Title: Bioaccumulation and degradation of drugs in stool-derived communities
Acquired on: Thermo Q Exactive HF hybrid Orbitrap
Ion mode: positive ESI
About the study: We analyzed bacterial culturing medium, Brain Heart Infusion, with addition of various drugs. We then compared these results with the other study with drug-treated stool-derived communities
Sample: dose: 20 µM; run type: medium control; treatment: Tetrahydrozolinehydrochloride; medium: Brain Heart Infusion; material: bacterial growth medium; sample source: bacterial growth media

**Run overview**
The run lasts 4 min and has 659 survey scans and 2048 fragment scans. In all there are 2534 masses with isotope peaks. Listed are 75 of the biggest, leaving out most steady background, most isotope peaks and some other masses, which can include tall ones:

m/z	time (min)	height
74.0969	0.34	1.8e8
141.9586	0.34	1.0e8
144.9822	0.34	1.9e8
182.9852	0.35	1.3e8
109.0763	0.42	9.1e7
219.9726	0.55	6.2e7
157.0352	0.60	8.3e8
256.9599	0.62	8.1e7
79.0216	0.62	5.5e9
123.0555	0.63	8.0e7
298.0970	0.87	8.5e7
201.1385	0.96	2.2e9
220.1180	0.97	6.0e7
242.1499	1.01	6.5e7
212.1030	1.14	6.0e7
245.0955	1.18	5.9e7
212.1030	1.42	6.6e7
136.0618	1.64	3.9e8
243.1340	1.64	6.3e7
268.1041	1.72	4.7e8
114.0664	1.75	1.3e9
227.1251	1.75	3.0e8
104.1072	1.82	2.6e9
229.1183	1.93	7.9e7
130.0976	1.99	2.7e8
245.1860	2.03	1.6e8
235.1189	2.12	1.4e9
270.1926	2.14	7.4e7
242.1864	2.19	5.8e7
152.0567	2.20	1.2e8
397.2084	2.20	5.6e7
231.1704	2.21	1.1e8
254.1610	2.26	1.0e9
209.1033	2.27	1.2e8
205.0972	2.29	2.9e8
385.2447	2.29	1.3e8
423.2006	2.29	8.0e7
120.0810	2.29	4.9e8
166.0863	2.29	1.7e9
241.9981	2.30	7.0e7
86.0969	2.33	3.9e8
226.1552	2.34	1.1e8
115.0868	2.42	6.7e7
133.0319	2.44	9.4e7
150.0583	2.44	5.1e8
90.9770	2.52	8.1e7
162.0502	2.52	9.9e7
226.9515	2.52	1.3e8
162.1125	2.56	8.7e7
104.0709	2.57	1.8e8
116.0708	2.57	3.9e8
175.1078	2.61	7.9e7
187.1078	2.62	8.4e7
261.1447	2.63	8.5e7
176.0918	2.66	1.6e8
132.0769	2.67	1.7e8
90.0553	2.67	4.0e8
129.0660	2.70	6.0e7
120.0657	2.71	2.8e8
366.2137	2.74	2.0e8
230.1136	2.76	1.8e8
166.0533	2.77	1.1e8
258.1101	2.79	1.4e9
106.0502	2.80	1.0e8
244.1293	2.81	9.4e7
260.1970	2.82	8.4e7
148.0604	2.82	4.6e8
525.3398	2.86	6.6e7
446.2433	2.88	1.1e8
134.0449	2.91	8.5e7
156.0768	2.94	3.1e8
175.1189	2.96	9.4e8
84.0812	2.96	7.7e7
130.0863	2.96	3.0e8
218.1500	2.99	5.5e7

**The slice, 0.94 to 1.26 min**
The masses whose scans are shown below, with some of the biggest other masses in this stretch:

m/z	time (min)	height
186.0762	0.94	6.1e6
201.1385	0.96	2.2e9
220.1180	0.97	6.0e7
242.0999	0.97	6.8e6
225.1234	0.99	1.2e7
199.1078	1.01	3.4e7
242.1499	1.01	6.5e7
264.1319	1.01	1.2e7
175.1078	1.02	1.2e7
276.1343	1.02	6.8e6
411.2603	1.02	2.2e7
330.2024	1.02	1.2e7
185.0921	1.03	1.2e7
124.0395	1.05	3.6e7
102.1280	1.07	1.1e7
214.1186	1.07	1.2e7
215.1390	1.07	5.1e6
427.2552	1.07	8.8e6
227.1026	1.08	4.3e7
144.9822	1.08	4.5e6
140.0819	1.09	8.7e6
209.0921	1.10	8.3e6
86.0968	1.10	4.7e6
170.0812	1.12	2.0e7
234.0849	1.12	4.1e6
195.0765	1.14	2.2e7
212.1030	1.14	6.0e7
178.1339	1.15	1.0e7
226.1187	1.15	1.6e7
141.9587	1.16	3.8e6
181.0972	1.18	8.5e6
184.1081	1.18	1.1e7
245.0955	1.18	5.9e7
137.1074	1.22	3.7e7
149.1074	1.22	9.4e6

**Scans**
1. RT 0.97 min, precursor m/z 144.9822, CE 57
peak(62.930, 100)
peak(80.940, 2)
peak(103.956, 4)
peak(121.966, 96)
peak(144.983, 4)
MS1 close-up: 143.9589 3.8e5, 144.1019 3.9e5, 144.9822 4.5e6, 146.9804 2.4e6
Reads as inorganic or metal-containing ion.

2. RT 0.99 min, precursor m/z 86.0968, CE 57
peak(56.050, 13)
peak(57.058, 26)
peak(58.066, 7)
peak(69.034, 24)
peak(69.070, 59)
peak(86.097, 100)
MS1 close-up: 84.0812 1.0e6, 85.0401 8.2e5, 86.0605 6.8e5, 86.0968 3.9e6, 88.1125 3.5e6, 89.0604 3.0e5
Best ion formula, uncertain: C5H12N+.
Peak formulas, by exact mass:
- 56.050: C3H6N+ (loss of C2H6)
- 58.066: C3H8N+ (loss of C2H4)
- 69.070: C5H9+ (loss of NH3)
- 86.097: C5H12N+ (precursor)
Ranked candidates for C5H11N [M+H]+:
- pent-1-en-2-amine, C=C(N)CCC (0.13)
- Piperidine, C1CCNCC1 (0.09)
- 3-methylbutan-2-imine, CC(=N)C(C)C (0.08)
- 3-methylbut-1-en-1-amine, CC(C)C=CN (0.06)
- Cyclopentylamine, NC1CCCC1 (0.03)
- something else (0.61)

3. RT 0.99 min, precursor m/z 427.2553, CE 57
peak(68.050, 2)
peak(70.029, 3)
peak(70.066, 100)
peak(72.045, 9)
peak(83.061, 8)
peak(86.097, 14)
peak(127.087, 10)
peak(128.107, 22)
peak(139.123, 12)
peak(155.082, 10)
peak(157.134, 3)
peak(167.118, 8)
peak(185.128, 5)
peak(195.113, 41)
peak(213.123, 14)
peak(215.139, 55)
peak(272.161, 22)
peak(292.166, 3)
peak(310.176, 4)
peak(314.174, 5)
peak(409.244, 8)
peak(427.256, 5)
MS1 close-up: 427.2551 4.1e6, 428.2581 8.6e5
C20H35N4O6+; most likely C20H34N4O6 as [M+H]+. No structure assigned. Likely class: Polypeptides.
Peak formulas, by exact mass:
- 70.066: C4H8N+
- 72.045: C3H6NO+
- 83.061: C4H7N2+
- 86.097: C5H12N+
- 127.087: C6H11N2O+
- 128.107: C7H14NO+
- 139.123: C8H15N2+
- 155.082: C7H11N2O2+
- 167.118: C9H15N2O+
- 185.128: C9H17N2O2+
- 195.113: C10H15N2O2+
- 213.123: C10H17N2O3+
- 215.139: C10H19N2O3+
- 272.161: C12H22N3O4+ (loss of C8H13NO2)
- 427.256: C20H35N4O6+ (precursor)
Ranked candidates for C20H34N4O6 [M+H]+:
- CC(=O)NC(CC(C)C)C(=O)NCC(=O)N1CCCC1C(=O)NC(C(=O)O)C(C)C (in silico) (0.12)
- something else (0.88)

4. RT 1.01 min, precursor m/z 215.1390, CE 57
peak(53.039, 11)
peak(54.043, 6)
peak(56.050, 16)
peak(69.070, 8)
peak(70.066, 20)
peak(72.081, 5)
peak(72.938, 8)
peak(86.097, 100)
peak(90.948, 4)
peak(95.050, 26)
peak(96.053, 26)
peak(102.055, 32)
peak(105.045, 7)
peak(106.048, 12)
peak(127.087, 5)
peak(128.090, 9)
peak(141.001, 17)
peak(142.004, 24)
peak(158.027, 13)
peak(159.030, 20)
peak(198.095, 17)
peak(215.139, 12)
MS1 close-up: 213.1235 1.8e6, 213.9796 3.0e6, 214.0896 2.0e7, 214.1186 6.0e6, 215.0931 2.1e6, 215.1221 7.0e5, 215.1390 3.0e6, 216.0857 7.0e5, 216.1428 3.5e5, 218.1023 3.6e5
Appears at about the same time as scan 3, whose fragments include this mass, so it may be a piece formed before the scan. Without that clue: C10H19N2O3+; most likely C10H18N2O3 as [M+H]+. No structure assigned.
Peak formulas, by exact mass:
- 53.039: C4H5+ (loss of C6H14N2O3)
- 56.050: C3H6N+ (loss of C7H13NO3)
- 69.070: C5H9+ (loss of C5H10N2O3)
- 70.066: C4H8N+ (loss of C6H11NO3)
- 72.081: C4H10N+ (loss of C6H9NO3)
- 86.097: C5H12N+ (loss of C5H7NO3)
- 95.050: C6H7O+ (loss of C4H12N2O2)
- 102.055: C4H8NO2+ (loss of C6H11NO)
- 105.045: C6H5N2+
- 127.087: C6H11N2O+ (loss of C4H8O2)
- 215.139: C10H19N2O3+ (precursor)

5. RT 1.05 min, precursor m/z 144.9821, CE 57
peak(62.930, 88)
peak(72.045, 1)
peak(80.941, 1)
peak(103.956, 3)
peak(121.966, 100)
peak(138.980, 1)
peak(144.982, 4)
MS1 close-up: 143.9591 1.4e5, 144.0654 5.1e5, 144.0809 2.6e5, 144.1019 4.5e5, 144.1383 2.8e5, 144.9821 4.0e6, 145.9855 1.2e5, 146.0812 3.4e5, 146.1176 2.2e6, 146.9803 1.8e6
Reads as inorganic or metal-containing ion.

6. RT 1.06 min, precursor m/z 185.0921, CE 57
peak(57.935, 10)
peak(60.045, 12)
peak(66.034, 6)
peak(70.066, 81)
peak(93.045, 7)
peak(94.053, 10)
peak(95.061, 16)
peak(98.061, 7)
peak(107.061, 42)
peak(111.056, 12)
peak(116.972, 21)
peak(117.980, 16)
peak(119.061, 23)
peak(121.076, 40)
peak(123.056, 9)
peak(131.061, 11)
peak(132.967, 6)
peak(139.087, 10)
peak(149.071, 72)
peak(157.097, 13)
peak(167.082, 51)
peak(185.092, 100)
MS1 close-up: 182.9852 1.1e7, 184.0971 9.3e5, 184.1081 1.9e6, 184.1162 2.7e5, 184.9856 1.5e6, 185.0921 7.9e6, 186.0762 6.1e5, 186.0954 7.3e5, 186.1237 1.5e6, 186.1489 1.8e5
[M+H]+ of C8H12N2O3; a weak lead is O=C1NC(CO)C(=O)N2CCCC12 or something close to it.
Peak formulas, by exact mass:
- 60.045: C2H6NO+ (loss of C6H7NO2)
- 66.034: C4H4N+ (loss of C4H9NO3)
- 70.066: C4H8N+ (loss of C4H5NO3)
- 93.045: C5H5N2+ (loss of C3H8O3)
- 94.053: C5H6N2+•
- 95.061: C5H7N2+ (loss of C3H6O3)
- 98.061: C5H8NO+ (loss of C3H5NO2)
- 107.061: C6H7N2+ (loss of C2H6O3)
- 111.056: C5H7N2O+ (loss of C3H6O2)
- 119.061: C7H7N2+
- 121.076: C7H9N2+ (loss of CH2O2 + H2O)
- 123.056: C6H7N2O+ (loss of C2H6O2)
- 131.061: C8H7N2+ (loss of 3 H2O)
- 139.087: C7H11N2O+ (loss of CH2O2)
- 149.071: C8H9N2O+ (loss of 2 H2O)
- 157.097: C7H13N2O2+ (loss of CO)
- 167.082: C8H11N2O2+ (loss of H2O)
- 185.092: C8H13N2O3+ (precursor)

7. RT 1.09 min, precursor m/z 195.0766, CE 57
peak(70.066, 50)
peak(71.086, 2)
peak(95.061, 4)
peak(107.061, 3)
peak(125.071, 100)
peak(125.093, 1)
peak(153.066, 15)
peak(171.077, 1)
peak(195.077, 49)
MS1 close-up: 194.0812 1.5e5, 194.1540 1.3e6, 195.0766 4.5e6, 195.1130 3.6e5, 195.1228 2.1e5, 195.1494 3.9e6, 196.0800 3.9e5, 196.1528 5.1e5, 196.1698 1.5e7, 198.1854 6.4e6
[M+H-H2O]+ of C9H12N2O4; a weak lead is O=C(O)CC1NC(=O)C2CCCN2C1=O or something close to it. The spectrum may be mixed.
Peak formulas, by exact mass:
- 70.066: C4H8N+ (loss of C5H3NO3)
- 125.071: C6H9N2O+ (loss of C3H2O2)
- 153.066: C7H9N2O2+ (loss of C2H2O)
- 195.077: C9H11N2O3+ (precursor)

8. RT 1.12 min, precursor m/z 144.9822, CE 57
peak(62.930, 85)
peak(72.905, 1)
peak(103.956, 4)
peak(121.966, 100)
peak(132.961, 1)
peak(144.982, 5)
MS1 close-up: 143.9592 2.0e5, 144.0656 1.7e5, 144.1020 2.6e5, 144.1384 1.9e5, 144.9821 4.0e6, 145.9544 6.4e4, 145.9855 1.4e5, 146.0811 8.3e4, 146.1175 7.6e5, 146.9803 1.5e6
Reads as inorganic or metal-containing ion.

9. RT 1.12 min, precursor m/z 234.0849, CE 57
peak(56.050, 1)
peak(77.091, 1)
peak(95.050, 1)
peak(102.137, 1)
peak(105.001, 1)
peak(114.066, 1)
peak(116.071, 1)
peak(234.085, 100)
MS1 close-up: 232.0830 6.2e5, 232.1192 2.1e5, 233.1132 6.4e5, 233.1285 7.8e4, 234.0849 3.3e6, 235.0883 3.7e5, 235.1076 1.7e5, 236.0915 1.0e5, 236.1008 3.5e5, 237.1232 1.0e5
Best ion formula, uncertain: C9H13N3NaO3+. Another ion of the same compound would help confirm this.
Peak formulas, by exact mass:
- 56.050: C3H6N+ (loss of C6H7N2NaO3)
- 95.050: C6H7O+ (loss of C3H6N3NaO2)
- 114.066: C4H8N3O+ (loss of C5H5NaO2)
- 116.071: C5H10NO2+ (loss of C4H3N2NaO)
- 234.085: C9H13N3NaO3+ (precursor)

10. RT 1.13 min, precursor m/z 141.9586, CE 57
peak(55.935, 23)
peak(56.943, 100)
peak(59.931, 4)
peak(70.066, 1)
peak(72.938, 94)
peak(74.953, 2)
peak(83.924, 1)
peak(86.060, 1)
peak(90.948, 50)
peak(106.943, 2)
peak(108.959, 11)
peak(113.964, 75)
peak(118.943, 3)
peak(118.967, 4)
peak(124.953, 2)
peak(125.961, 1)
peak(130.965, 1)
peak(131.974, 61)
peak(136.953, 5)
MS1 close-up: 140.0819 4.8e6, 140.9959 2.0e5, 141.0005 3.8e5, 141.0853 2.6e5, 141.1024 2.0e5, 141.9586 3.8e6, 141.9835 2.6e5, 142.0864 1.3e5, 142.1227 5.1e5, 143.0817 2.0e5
Reads as inorganic or metal-containing ion.

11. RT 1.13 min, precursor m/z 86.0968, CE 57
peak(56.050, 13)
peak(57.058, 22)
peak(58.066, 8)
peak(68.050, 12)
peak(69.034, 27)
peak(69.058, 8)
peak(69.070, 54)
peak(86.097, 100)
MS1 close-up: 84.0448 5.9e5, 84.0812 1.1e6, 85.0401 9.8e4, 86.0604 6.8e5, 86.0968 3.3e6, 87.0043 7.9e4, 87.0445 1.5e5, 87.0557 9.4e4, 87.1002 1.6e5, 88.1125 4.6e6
C5H12N+; most likely C5H11N as [M+H]+. No structure assigned.
Peak formulas, by exact mass:
- 56.050: C3H6N+ (loss of C2H6)
- 58.066: C3H8N+ (loss of C2H4)
- 69.070: C5H9+ (loss of NH3)
- 86.097: C5H12N+ (precursor)
Ranked candidates for C5H11N [M+H]+:
- pentan-2-imine, CCCC(C)=N (0.15)
- Piperidine, C1CCNCC1 (0.10)
- something else (0.75)

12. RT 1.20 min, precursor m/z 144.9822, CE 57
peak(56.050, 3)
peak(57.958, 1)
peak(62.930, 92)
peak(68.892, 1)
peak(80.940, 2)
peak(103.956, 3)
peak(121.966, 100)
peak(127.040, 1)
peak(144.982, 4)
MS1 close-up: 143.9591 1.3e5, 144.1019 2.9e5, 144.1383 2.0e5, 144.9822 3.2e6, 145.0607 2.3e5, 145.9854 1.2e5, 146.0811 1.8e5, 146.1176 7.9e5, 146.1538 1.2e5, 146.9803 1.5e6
Reads as inorganic or metal-containing ion.

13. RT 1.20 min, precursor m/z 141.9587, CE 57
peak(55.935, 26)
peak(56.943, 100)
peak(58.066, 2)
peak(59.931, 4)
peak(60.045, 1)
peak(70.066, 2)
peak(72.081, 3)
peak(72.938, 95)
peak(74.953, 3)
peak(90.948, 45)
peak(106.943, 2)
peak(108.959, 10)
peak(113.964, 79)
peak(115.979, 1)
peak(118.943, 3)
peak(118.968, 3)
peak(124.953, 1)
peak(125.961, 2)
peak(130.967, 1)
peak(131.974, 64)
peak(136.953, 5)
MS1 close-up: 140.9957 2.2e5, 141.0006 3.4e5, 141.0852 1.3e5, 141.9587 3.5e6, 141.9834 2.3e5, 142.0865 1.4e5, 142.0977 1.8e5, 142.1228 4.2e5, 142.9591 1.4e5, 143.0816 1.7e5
Reads as inorganic or metal-containing ion.

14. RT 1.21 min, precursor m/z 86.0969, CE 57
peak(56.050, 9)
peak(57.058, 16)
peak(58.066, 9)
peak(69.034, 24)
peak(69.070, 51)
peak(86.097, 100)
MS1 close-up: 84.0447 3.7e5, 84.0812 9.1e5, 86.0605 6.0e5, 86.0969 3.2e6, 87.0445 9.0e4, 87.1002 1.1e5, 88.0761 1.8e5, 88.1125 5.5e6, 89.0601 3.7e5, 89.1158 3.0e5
C5H12N+; most likely C5H11N as [M+H]+. No structure assigned.
Peak formulas, by exact mass:
- 56.050: C3H6N+ (loss of C2H6)
- 58.066: C3H8N+ (loss of C2H4)
- 69.070: C5H9+ (loss of NH3)
- 86.097: C5H12N+ (precursor)
Ranked candidates for C5H11N [M+H]+:
- Piperidine, C1CCNCC1 (0.39)
- 3-methylbutan-1-imine, CC(C)CC=N (0.10)
- 2-methylbutan-1-imine, CCC(C)C=N (0.04)
- something else (0.47)

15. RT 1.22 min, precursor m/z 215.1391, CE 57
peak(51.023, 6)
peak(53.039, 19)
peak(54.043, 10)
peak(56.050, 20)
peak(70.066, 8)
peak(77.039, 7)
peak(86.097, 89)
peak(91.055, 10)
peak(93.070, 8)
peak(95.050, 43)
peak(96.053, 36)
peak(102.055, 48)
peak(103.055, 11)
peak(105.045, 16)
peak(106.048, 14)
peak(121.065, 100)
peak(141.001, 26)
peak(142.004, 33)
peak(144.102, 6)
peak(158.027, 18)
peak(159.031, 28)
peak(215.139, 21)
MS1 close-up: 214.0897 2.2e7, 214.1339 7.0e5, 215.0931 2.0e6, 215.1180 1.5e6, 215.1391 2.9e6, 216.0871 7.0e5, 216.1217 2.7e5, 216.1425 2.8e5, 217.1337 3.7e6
This mass peaks at the same time as that of scan 3, whose fragments include this mass, so it may be a piece broken off in the ion source. From this scan alone: Best ion formula, uncertain: C10H19N2O3+. This scan alone may not settle the call. The spectrum may be mixed.
Peak formulas, by exact mass:
- 51.023: C4H3+ (loss of C6H16N2O3)
- 53.039: C4H5+ (loss of C6H14N2O3)
- 56.050: C3H6N+ (loss of C7H13NO3)
- 70.066: C4H8N+ (loss of C6H11NO3)
- 77.039: C6H5+
- 86.097: C5H12N+ (loss of C5H7NO3)
- 91.055: C7H7+
- 93.070: C7H9+ (loss of C3H10N2O3)
- 95.050: C6H7O+ (loss of C4H12N2O2)
- 102.055: C4H8NO2+ (loss of C6H11NO)
- 103.055: C8H7+
- 105.045: C6H5N2+
- 121.065: C8H9O+
- 144.102: C7H14NO2+ (loss of C3H5NO)
- 215.139: C10H19N2O3+ (precursor)

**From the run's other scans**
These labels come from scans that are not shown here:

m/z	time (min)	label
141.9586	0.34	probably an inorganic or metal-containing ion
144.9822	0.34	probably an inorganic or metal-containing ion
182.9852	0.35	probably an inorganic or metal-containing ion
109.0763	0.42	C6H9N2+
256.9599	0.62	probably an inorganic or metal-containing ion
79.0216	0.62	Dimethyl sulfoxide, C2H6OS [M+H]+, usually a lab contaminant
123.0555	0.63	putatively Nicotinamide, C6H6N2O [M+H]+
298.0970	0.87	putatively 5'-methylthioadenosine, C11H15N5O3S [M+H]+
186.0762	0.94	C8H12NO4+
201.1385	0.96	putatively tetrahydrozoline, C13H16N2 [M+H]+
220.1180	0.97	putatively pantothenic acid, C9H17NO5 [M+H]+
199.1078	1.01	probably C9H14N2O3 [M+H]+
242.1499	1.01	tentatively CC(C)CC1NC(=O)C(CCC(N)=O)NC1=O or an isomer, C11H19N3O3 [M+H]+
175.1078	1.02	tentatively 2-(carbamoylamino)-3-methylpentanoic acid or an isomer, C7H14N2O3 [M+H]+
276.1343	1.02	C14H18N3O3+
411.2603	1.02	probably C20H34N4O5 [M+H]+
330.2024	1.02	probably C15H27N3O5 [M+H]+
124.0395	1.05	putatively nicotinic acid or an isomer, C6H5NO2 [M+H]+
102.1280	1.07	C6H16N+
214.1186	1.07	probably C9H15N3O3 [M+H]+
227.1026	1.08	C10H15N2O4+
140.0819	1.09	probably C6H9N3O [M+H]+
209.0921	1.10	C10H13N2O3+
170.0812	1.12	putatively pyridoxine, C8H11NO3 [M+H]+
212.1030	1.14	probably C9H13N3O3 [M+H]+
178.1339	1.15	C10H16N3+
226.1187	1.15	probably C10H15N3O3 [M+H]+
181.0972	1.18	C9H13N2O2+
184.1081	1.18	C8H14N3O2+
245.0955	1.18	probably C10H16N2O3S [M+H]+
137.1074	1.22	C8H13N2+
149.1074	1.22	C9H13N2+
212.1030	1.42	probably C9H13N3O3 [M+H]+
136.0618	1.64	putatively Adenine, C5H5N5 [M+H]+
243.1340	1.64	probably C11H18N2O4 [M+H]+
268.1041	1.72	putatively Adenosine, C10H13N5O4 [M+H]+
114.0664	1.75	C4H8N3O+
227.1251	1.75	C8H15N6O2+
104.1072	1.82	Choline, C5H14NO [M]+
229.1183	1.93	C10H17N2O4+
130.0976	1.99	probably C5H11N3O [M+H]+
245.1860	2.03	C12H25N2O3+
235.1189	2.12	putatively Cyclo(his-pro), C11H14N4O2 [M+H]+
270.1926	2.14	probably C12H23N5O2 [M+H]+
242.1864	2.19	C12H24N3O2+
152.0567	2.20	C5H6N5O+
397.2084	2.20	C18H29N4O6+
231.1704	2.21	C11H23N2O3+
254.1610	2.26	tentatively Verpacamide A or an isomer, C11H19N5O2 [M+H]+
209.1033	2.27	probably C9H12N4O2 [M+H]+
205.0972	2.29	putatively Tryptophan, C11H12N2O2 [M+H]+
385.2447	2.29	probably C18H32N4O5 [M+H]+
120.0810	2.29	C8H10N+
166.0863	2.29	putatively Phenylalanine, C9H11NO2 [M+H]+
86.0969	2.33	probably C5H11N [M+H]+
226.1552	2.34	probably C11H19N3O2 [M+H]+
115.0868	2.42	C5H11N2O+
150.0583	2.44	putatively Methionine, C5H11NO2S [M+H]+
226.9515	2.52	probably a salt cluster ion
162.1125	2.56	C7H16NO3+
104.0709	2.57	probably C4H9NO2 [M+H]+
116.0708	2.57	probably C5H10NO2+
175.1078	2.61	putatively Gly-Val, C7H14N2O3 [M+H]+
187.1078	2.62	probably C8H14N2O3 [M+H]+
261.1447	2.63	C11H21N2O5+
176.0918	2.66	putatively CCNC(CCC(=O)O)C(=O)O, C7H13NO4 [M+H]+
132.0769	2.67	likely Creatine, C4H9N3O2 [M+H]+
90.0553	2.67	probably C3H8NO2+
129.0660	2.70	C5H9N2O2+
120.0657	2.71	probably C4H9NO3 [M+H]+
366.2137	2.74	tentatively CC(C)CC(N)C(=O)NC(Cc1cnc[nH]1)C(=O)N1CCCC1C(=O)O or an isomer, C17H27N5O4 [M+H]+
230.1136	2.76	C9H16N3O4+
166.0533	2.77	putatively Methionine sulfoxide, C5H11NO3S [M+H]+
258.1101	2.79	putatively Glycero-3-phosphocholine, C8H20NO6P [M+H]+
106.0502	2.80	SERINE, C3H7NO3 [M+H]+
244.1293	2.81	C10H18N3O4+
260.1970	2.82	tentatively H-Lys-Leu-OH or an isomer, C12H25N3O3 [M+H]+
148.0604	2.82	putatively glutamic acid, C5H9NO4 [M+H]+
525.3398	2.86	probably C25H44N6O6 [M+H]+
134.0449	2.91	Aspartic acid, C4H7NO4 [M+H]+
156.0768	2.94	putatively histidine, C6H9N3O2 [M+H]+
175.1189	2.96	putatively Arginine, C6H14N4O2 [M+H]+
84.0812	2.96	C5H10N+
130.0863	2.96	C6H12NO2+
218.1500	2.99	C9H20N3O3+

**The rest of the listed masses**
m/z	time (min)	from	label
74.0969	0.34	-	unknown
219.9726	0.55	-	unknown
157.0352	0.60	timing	probably [2M+H]+ of the molecule that gives 79.0216 (Dimethyl sulfoxide), usually a lab contaminant
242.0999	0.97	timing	probably [M+Na]+ of the molecule that gives 220.1180 (putatively pantothenic acid)
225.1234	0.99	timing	probably [M+H-NH3]+ of the molecule that gives 242.1499 (tentatively CC(C)CC1NC(=O)C(CCC(N)=O)NC1=O or an isomer)
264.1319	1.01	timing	probably [M+Na]+ of the molecule that gives 242.1499 (tentatively CC(C)CC1NC(=O)C(CCC(N)=O)NC1=O or an isomer)
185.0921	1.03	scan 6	tentatively O=C1NC(CO)C(=O)N2CCCC12 or an isomer, C8H12N2O3 [M+H]+
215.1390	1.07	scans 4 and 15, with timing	C10H19N2O3+, probably an in-source fragment of the molecule that gives 427.2552 (C20H34N4O6)
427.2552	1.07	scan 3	probably C20H34N4O6 [M+H]+
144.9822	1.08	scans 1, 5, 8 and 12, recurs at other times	probably an inorganic or metal-containing ion (perhaps background, or a peak's tail)
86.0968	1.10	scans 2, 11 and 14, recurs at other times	probably C5H11N [M+H]+ (perhaps background, or a peak's tail)
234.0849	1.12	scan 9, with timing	probably [M+Na]+ of the molecule that gives 212.1030 (C9H13N3O3)
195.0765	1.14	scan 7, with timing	tentatively O=C(O)CC1NC(=O)C2CCCN2C1=O or an isomer, C9H12N2O4 [M+H-H2O]+ (the spectrum may be mixed), though it may just be [M+H-NH3]+ of the molecule that gives 212.1030 (C9H13N3O3)
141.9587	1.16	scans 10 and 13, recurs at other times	probably an inorganic or metal-containing ion (perhaps background, or a peak's tail)
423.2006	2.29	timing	probably [M+K]+ of the molecule that gives 385.2447 (C18H32N4O5)
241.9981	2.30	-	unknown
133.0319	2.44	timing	probably [M+H-NH3]+ of the molecule that gives 150.0583 (putatively Methionine)
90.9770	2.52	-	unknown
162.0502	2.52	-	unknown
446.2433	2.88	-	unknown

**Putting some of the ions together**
- At 0.62 min, 2 masses probably come from one molecule, Dimethyl sulfoxide (C2H6OS), usually a lab contaminant: 79.0216 [M+H]+ and 157.0352 [2M+H]+.
- At 0.97 min, 2 masses probably come from one molecule, putatively pantothenic acid (C9H17NO5): 220.1180 [M+H]+ and 242.0999 [M+Na]+.
- At 1.01 min, 3 masses probably come from one molecule, tentatively CC(C)CC1NC(=O)C(CCC(N)=O)NC1=O or an isomer (C11H19N3O3): 242.1499 [M+H]+, 264.1319 [M+Na]+ and 225.1234 [M+H-NH3]+.
- At 1.07 min, 2 masses probably come from one molecule, C20H34N4O6: 427.2552 [M+H]+ and 215.1390 fragment.
- At 1.14 min, 2 masses probably come from one molecule, C9H13N3O3: 212.1030 [M+H]+ and 234.0849 [M+Na]+.
- At 2.29 min, 2 masses probably come from one molecule, C18H32N4O5: 385.2447 [M+H]+ and 423.2006 [M+K]+.
- At 2.44 min, 2 masses probably come from one molecule, putatively Methionine (C5H11NO2S): 150.0583 [M+H]+ and 133.0319 [M+H-NH3]+.